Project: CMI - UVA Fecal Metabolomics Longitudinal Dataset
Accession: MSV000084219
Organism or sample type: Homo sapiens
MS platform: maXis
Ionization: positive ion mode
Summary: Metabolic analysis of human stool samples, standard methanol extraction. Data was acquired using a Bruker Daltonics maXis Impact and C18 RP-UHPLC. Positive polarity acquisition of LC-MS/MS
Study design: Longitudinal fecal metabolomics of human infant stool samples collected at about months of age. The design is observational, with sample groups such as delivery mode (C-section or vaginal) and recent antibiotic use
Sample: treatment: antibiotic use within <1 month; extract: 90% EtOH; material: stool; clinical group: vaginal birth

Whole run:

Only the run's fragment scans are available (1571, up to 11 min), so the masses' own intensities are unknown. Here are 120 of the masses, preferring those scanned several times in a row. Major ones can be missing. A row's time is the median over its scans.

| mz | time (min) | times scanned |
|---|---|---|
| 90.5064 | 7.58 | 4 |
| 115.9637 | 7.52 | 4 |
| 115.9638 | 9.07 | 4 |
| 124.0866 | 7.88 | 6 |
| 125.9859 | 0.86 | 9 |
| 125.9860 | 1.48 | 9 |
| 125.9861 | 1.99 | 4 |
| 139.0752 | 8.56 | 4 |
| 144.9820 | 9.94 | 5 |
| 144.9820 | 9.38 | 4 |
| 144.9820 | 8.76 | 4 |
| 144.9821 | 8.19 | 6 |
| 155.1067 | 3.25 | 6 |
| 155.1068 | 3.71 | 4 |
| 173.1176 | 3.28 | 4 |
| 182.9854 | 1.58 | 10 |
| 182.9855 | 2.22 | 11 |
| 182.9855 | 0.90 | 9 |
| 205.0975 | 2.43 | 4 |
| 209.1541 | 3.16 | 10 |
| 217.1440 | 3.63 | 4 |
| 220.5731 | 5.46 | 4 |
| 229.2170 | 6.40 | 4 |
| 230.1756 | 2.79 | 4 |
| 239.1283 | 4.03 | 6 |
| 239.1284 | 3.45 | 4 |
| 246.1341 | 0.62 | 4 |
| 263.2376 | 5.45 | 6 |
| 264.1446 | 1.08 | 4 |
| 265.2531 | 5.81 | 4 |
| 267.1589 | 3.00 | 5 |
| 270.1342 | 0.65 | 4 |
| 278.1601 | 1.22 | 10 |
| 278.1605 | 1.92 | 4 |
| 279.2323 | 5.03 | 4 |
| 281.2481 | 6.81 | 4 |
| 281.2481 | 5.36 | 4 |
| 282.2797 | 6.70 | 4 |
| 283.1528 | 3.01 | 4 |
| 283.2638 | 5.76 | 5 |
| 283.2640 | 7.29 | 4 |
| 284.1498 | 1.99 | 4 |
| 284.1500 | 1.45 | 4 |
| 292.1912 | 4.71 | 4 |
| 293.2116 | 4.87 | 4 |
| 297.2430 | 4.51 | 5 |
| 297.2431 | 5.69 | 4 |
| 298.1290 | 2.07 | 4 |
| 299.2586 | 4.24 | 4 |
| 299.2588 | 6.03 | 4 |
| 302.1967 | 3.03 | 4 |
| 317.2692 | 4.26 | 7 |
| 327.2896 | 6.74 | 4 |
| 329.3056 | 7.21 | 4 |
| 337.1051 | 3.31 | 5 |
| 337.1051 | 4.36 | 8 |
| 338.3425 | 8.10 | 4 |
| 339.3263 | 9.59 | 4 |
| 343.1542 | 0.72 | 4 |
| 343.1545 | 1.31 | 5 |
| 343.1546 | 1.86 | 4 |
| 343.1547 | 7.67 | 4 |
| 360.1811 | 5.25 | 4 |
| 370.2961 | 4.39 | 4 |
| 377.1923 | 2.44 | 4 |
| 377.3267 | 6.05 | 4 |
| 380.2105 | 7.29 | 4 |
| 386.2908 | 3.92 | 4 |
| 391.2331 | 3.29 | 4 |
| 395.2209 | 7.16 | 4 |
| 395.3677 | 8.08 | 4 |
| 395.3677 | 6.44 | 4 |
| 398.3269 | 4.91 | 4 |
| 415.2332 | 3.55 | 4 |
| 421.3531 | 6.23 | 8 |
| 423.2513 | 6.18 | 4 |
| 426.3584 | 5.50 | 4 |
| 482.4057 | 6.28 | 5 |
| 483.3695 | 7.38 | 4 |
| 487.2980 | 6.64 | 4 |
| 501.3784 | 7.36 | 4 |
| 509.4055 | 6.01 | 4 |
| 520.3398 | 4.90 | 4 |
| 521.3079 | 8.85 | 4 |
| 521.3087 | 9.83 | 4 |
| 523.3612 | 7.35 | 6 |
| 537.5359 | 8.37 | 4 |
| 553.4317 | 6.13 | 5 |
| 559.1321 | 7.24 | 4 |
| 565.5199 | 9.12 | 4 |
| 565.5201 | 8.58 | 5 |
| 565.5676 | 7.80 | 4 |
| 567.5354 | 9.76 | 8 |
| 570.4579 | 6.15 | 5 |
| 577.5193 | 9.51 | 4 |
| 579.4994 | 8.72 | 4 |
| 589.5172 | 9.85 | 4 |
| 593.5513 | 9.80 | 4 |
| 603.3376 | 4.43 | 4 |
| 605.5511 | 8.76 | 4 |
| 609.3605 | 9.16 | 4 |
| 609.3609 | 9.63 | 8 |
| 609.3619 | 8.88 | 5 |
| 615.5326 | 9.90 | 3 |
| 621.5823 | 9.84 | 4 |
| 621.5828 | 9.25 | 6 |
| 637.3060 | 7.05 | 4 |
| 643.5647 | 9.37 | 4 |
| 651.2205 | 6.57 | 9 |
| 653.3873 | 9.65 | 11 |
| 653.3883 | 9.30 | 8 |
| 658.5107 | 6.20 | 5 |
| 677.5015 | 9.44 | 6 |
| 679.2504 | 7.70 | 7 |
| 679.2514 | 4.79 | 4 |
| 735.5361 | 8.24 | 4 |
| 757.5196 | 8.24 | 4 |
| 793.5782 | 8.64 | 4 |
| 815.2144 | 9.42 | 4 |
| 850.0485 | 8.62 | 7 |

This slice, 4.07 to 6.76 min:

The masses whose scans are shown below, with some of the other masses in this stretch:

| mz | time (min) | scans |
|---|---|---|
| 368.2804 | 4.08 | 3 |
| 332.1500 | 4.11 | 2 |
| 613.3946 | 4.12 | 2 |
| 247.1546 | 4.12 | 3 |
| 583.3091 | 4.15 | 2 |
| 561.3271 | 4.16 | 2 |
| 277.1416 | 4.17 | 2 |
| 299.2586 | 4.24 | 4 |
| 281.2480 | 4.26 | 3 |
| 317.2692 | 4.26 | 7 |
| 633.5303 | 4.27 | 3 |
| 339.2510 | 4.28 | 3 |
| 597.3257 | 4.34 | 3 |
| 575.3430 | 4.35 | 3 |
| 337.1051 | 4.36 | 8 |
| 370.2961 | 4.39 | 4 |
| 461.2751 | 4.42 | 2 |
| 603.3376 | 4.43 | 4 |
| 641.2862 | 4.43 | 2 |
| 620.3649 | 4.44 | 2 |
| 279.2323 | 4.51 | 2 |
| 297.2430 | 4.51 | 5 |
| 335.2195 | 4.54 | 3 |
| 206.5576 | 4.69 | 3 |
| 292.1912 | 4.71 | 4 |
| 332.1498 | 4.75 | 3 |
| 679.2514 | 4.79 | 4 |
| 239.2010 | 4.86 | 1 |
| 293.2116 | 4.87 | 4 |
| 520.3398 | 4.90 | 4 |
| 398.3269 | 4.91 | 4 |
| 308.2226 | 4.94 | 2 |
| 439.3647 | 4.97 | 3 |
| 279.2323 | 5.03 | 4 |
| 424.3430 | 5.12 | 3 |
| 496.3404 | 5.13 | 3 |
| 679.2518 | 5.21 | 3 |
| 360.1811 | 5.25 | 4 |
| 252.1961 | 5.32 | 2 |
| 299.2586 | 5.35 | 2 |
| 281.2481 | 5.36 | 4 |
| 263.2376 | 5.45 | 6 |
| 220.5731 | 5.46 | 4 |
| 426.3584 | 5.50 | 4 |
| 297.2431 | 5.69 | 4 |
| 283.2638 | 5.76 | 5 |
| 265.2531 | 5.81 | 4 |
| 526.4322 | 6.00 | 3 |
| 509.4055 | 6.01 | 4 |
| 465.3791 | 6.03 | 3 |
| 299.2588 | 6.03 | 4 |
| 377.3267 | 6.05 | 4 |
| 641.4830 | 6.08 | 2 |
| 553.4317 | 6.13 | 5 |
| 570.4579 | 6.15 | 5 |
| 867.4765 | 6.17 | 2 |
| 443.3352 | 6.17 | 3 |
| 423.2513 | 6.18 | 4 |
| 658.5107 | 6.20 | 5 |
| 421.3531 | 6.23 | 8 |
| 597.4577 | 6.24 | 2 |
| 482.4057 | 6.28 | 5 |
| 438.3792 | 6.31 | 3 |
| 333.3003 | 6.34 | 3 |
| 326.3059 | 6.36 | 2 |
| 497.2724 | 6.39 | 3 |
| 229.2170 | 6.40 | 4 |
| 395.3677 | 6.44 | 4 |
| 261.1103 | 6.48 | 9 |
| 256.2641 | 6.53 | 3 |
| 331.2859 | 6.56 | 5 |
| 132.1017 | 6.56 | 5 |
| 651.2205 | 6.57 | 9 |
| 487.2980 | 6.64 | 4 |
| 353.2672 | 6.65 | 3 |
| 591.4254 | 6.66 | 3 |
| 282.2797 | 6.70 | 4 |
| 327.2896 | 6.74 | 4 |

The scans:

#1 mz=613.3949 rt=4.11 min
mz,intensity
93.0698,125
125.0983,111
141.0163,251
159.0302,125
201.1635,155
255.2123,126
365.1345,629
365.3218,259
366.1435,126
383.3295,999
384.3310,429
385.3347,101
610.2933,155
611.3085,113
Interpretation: C33H57O10+; most likely C33H56O10 as [M+H]+. No structure assigned.

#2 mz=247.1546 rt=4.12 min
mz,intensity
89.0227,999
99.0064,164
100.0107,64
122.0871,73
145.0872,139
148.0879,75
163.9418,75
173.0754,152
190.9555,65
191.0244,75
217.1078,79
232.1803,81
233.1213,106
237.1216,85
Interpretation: Best ion formula, uncertain: C12H23O5+. (p = 0.64).
Ranked candidates for C12H22O5 [M+H]+: butyl 2-(2-butoxy-2-oxoethoxy)acetate, CCCCOC(=O)COCC(=O)OCCCC (0.19) | dibutyl (s)-malate, CCCCOC(=O)CC(O)C(=O)OCCCC (0.13) | none of these (0.68)
Assigned peaks: 89.0227 C3H5O3+ | 99.0064 C4H3O3+

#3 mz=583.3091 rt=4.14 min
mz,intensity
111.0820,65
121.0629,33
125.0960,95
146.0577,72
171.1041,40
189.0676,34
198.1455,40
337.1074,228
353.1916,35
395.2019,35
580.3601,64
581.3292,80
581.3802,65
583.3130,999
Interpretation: Small ions: 125.0960 C8H13O+.

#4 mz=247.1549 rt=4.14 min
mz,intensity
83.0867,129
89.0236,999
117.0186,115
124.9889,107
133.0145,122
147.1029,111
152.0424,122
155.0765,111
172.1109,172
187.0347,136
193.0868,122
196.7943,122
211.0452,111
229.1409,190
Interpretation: Best ion formula, uncertain: C12H23O5+. This scan alone may not settle the call.

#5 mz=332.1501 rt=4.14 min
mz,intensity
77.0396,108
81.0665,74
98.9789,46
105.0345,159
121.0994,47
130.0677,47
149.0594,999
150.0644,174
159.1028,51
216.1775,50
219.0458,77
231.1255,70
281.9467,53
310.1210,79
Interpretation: Best ion formula, uncertain: C18H22NO5+. (p = 0.81).
Assigned peaks: 149.0594 C9H9O2+

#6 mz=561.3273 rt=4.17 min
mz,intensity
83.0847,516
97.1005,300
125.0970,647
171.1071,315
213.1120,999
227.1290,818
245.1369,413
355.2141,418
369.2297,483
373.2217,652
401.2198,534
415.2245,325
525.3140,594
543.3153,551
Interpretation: Ion formula C28H49O11+; adduct and structure open. This scan alone may not settle the call.

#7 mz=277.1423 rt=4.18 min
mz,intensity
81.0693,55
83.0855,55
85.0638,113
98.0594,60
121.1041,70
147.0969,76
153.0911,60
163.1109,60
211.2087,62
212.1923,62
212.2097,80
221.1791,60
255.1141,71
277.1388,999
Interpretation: Small ions: 163.1109 C11H15O+, 153.0911 C9H13O2+, 98.0594 C5H8NO+, 83.0855 C6H11+, 81.0693 C6H9+.

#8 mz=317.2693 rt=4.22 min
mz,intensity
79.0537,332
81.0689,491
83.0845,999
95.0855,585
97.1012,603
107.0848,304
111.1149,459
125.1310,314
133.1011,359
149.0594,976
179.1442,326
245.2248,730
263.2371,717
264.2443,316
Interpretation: Tentatively 9,10-Dihydroxystearic acid, CCCCCCCCC(O)C(O)CCCCCCCC(=O)O or a related isomer (C18H36O4, [M+H]+). (p = 0.50).
Assigned peaks: 79.0537 C6H7+ | 81.0689 C6H9+ | 83.0845 C6H11+ | 95.0855 C7H11+ | 97.1012 C7H13+ | 107.0848 C8H11+ | 133.1011 C10H13+ | 245.2248 C18H29+ | 263.2371 C18H31O+

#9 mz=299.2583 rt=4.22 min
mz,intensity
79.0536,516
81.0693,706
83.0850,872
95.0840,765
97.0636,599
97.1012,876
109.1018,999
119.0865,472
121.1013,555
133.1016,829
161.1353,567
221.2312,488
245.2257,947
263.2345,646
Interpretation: Comes out with scan 8, and together they fit one molecule, C18H36O4, as [M+H]+ there and [M+H-H2O]+ here. Without that clue: Losses from the precursor: 3 H2O to 245.2257. Small ions: 97.1012 C7H13+, 83.0850 C6H11+, 81.0693 C6H9+, 79.0536 C6H7+.

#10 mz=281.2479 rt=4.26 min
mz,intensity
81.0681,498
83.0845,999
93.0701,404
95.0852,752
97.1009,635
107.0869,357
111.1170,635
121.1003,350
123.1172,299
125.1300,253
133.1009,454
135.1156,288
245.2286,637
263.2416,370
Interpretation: Elutes with scan 8, and the two masses fit one molecule, C18H36O4, as [M+H]+ there and [M+H-2H2O]+ here. The ion is then C18H33O2+.
Assigned peaks: 83.0845 C6H11+ | 93.0701 C7H9+ | 95.0852 C7H11+ | 97.1009 C7H13+ | 111.1170 C8H15+ | 121.1003 C9H13+ | 123.1172 C9H15+ | 133.1009 C10H13+ | 135.1156 C10H15+

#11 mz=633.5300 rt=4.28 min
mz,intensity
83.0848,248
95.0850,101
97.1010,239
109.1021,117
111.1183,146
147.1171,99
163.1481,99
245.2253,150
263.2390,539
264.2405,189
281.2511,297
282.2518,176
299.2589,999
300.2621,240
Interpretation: Elutes with scan 8, and together they fit one molecule, C18H36O4, as [M+H]+ there and [2M+H]+ here. The ion is then C36H73O8+.

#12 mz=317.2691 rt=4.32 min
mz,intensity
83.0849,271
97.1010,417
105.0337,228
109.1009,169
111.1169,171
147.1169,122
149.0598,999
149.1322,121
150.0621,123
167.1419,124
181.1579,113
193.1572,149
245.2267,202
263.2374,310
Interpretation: Ion formula C18H37O4+; adduct and structure open.

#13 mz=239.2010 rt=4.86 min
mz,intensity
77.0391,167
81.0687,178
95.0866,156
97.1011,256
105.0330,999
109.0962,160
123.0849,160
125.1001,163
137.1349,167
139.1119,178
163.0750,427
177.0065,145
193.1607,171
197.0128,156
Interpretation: Ion formula C15H27O2+; adduct and structure open. Some main peaks are unassigned, so the spectrum may be mixed.

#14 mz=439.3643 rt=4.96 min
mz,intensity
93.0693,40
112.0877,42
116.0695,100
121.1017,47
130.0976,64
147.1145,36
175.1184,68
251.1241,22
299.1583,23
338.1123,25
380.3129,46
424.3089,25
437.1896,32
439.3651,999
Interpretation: Small ions: 130.0976 C5H12N3O+, 93.0693 C7H9+.

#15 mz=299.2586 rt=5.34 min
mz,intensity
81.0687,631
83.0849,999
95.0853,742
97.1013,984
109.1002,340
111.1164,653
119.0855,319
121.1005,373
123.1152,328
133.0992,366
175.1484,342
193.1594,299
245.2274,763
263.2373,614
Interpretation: C18H35O3+; most likely C18H34O3 as [M+H]+. No structure assigned. (p = 0.79).
Ranked candidates for C18H34O3 [M+H]+: FA 18:1+1O, CCCCCCCCC1OC1CCCCCCCC(=O)O (0.15) | 10-Oxooctadecanoic acid, CCCCCCCCC(=O)CCCCCCCCC(=O)O (0.05) | 12-Oxooctadecanoic acid, CCCCCCC(=O)CCCCCCCCCCC(=O)O (0.04) | none of these (0.76)
Assigned peaks: 83.0849 C6H11+ | 95.0853 C7H11+ | 97.1013 C7H13+ | 109.1002 C8H13+ | 111.1164 C8H15+ | 119.0855 C9H11+ | 121.1005 C9H13+

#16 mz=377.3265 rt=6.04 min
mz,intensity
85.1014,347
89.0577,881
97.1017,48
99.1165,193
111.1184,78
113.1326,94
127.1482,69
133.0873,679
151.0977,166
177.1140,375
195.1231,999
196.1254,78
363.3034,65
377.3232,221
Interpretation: Small ions: 151.0977 C7H11N4+, 127.1482 C9H19+, 113.1326 C8H17+, 99.1165 C7H15+, 85.1014 C6H13+.

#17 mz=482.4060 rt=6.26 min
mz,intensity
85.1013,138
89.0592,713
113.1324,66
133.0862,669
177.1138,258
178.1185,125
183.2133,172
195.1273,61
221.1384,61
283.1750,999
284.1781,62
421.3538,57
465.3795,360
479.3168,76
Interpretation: Ion formula C25H56NO7+; adduct and structure open. (p = 1.00).
Assigned peaks: 85.1013 C6H13+ | 113.1324 C8H17+ | 283.1750 C12H27O7+

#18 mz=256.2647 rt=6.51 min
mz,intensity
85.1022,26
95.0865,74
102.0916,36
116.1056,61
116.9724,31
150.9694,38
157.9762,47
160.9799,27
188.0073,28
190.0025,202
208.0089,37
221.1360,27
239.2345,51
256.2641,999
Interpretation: Best ion formula, uncertain: C16H34NO+. This scan alone may not settle the call.

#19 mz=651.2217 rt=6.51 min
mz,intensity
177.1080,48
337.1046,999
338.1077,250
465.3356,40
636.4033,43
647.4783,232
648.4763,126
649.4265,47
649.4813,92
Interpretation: Best ion formula, uncertain: C36H36NaO10+. (p = 0.59).
Assigned peaks: 337.1046 C18H18NaO5+

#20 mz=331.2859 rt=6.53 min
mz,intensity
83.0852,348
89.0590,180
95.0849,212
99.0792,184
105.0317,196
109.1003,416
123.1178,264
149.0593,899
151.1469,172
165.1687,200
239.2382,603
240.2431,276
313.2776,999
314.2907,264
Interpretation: Ion formula C19H39O4+; adduct and structure open. This scan alone may not settle the call.

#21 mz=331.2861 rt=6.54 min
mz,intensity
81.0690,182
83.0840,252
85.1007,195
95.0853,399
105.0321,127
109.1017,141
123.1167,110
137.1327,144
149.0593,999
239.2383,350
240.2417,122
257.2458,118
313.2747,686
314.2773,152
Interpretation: Ion formula C19H39O4+; adduct and structure open. This scan alone may not settle the call.

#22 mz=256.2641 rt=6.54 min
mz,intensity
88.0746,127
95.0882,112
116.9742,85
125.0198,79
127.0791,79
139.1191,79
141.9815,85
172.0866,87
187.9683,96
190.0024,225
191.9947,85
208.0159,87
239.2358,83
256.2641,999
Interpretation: Best ion formula, uncertain: C16H34NO+.

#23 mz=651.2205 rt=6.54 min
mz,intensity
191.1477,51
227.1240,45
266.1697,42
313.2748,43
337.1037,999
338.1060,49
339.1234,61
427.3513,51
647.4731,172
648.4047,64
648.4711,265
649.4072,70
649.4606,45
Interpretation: Best ion formula, uncertain: C36H36NaO10+. (p = 0.67).
Assigned peaks: 227.1240 C10H20NaO4+ | 337.1037 C18H18NaO5+

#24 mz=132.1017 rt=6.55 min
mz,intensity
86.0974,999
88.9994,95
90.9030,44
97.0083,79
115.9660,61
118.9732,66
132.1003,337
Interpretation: Ion formula C6H14NO2+; adduct and structure open. This scan alone may not settle the call.

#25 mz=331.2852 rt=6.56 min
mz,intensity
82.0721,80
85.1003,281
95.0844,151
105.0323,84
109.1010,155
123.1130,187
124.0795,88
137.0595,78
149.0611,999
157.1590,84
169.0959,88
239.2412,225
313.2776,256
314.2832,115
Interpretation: Best ion formula, uncertain: C19H39O4+.

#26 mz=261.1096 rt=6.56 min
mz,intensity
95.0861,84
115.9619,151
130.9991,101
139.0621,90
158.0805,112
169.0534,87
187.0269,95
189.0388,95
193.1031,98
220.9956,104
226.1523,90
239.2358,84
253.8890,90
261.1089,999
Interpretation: Best ion formula, uncertain: C13H18NaO4+. This scan alone may not settle the call.

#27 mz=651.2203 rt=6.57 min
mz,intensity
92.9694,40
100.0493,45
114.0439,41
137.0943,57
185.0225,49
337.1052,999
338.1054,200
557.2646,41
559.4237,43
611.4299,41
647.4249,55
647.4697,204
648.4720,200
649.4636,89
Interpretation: Best ion formula, uncertain: C36H36NaO10+. (p = 0.59).
Assigned peaks: 137.0943 C7H14NaO+ | 337.1052 C20H17O5+

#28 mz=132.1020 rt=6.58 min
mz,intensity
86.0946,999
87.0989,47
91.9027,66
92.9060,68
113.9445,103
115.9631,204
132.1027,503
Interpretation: Ion formula C6H14NO2+; adduct and structure open. This scan alone may not settle the call.

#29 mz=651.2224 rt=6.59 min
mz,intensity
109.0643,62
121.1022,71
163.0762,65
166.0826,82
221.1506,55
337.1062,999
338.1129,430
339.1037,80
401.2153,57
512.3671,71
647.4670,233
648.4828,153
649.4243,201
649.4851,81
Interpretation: Best ion formula, uncertain: C36H36NaO10+. This scan alone may not settle the call. (p = 0.84).
Assigned peaks: 109.0643 C7H9O+ | 221.1506 C12H22NaO2+ | 337.1062 C20H17O5+ | 338.1129 C20H18O5+• | 339.1037 C14H20NaO8+

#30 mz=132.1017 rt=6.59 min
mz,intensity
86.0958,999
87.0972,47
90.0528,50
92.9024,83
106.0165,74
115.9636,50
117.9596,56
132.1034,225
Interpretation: C6H14NO2+; most likely C6H13NO2 as [M+H]+. No structure assigned. This scan alone may not settle the call. (p = 0.89).
Ranked candidates for C6H13NO2 [M+H]+: Leucine, CC(C)CC(N)C(=O)O (0.43) | Isoleucine, CCC(C)C(N)C(=O)O (0.06) | none of these (0.51)
Assigned peaks: 86.0958 C5H12N+

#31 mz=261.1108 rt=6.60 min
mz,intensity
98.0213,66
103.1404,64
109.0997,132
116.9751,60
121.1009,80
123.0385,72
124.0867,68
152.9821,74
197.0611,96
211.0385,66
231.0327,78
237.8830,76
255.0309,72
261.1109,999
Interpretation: Small ions: 124.0867 C6H10N3+, 121.1009 C9H13+.

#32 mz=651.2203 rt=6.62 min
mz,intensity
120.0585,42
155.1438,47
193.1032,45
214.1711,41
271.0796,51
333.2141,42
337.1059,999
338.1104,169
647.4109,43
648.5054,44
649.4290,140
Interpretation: Best ion formula, uncertain: C36H36NaO10+. (p = 0.60).
Assigned peaks: 337.1059 C20H17O5+

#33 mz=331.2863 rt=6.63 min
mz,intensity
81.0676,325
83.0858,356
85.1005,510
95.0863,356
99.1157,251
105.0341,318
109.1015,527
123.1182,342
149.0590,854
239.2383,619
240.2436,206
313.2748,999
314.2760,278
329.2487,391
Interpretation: Losses from the precursor: H2O to 313.2748. Small ions: 85.1005 C6H13+, 83.0858 C6H11+.

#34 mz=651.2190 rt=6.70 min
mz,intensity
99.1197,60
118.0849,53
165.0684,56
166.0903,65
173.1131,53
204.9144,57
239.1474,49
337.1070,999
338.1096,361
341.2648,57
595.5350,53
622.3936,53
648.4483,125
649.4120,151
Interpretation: Ion formula C36H36NaO10+; adduct and structure open. This scan alone may not settle the call. (p = 0.96).
Assigned peaks: 239.1474 C10H23O6+ | 337.1070 C20H17O5+

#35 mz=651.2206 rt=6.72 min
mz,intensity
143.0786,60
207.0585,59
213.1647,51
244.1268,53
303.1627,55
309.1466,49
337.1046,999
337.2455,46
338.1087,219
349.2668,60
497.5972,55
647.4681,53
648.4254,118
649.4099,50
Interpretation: Best ion formula, uncertain: C36H36NaO10+. (p = 0.83).
Assigned peaks: 337.1046 C18H18NaO5+

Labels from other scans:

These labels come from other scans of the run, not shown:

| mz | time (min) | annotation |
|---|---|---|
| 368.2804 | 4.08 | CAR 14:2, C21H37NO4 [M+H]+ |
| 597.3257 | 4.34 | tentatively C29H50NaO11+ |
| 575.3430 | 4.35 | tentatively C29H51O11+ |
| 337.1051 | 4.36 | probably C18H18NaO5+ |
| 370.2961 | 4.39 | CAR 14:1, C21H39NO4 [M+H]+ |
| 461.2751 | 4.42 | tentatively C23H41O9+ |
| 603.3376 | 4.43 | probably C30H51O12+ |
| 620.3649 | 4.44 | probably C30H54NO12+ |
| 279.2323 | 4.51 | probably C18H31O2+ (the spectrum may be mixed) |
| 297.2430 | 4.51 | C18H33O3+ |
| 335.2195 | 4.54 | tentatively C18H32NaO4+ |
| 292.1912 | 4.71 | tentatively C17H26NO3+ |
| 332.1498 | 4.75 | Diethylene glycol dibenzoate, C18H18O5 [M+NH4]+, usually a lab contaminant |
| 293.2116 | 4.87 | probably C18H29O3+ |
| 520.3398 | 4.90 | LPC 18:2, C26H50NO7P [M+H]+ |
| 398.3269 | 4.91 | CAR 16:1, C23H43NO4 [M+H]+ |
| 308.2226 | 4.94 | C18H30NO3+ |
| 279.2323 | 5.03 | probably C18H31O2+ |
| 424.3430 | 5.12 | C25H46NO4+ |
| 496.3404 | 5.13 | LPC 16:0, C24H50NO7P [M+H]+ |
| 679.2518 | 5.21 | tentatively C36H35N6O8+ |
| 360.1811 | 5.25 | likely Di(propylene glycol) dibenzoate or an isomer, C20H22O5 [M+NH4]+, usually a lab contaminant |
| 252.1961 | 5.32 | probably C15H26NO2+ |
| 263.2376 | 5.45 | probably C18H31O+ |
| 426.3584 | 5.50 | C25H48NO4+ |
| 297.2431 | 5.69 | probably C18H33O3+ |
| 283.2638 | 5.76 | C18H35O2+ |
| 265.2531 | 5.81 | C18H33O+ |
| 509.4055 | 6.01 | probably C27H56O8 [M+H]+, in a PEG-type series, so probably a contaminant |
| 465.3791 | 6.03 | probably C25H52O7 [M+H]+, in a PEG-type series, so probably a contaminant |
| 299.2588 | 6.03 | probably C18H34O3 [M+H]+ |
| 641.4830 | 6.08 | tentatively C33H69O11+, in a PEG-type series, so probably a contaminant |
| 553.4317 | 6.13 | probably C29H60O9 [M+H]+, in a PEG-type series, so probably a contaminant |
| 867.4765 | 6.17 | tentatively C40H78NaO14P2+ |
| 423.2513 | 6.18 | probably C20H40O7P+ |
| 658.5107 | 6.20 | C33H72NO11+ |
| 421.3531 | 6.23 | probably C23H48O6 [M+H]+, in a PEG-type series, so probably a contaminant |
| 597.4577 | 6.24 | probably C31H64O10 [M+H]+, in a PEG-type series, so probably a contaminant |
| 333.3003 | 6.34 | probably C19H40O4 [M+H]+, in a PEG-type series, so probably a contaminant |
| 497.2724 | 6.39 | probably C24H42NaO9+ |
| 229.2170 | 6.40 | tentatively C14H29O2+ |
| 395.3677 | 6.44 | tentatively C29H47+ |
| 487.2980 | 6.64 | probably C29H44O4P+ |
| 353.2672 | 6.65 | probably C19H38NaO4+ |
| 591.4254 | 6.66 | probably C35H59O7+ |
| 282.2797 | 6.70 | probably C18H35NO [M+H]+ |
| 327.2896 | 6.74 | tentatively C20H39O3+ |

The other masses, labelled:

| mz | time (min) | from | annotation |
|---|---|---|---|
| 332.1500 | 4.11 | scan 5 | tentatively C18H22NO5+ |
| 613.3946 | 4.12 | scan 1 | probably C33H56O10 [M+H]+ |
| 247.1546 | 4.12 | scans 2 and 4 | tentatively C12H23O5+ |
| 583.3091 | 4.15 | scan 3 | unknown |
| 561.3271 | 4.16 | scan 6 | probably C28H49O11+ |
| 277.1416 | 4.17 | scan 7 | unknown |
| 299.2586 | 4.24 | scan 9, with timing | probably [M+H-H2O]+ of the molecule that gives 317.2692 (tentatively 9,10-Dihydroxystearic acid or an isomer) |
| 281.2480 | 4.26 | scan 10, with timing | probably [M+H-2H2O]+ of the molecule that gives 317.2692 (tentatively 9,10-Dihydroxystearic acid or an isomer) |
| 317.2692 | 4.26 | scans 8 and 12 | tentatively 9,10-Dihydroxystearic acid or an isomer, C18H36O4 [M+H]+ |
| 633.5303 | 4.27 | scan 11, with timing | probably [2M+H]+ of the molecule that gives 317.2692 (tentatively 9,10-Dihydroxystearic acid or an isomer) |
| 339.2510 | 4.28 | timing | probably [M+Na]+ of the molecule that gives 317.2692 (tentatively 9,10-Dihydroxystearic acid or an isomer) |
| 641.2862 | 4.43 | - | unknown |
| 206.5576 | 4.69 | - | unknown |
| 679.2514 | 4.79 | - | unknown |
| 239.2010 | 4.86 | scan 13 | probably C15H27O2+ (the spectrum may be mixed) |
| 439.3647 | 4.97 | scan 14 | unknown |
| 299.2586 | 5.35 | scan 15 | probably C18H34O3 [M+H]+ |
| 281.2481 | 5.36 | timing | probably [M+H-H2O]+ of the molecule that gives 299.2586 (C18H34O3) |
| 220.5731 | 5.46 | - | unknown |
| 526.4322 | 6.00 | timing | probably [M+NH4]+ of the molecule that gives 509.4055 (C27H56O8), in a PEG-type series, so probably a contaminant |
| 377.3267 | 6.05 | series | probably an ethoxylated polymer, in a series with steps of C2H4O |
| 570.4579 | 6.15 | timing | probably [M+NH4]+ of the molecule that gives 553.4317 (C29H60O9), in a PEG-type series, so probably a contaminant |
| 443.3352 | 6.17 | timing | probably [M+Na]+ of the molecule that gives 421.3531 (C23H48O6), in a PEG-type series, so probably a contaminant |
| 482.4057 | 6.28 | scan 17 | C25H56NO7+ |
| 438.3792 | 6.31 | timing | probably [M+NH4]+ of the molecule that gives 421.3531 (C23H48O6), in a PEG-type series, so probably a contaminant |
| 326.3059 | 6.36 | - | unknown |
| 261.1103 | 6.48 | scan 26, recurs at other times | tentatively C13H18NaO4+ (perhaps background, or a peak's tail) |
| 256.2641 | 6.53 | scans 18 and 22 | tentatively C16H34NO+ |
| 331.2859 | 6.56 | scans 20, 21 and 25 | probably C19H39O4+ |
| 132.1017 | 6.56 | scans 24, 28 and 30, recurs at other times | probably C6H13NO2 [M+H]+ (perhaps background, or a peak's tail) |
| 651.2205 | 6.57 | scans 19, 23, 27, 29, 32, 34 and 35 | tentatively C36H36NaO10+ |

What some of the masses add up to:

- At 4.26 min, 5 masses probably come from one molecule, tentatively 9,10-Dihydroxystearic acid or an isomer (C18H36O4): 317.2692 [M+H]+, 339.2510 [M+Na]+, 299.2586 [M+H-H2O]+, 281.2480 [M+H-2H2O]+ and 633.5303 [2M+H]+.
- At 5.35 min, 2 masses probably come from one molecule, C18H34O3: 299.2586 [M+H]+ and 281.2481 [M+H-H2O]+.
- At 6.01 min, 2 masses probably come from one molecule, C27H56O8, in a PEG-type series, so probably a contaminant: 509.4055 [M+H]+ and 526.4322 [M+NH4]+.
- At 6.13 min, 2 masses probably come from one molecule, C29H60O9, in a PEG-type series, so probably a contaminant: 553.4317 [M+H]+ and 570.4579 [M+NH4]+.
- At 6.23 min, 3 masses probably come from one molecule, C23H48O6, in a PEG-type series, so probably a contaminant: 421.3531 [M+H]+, 443.3352 [M+Na]+ and 438.3792 [M+NH4]+.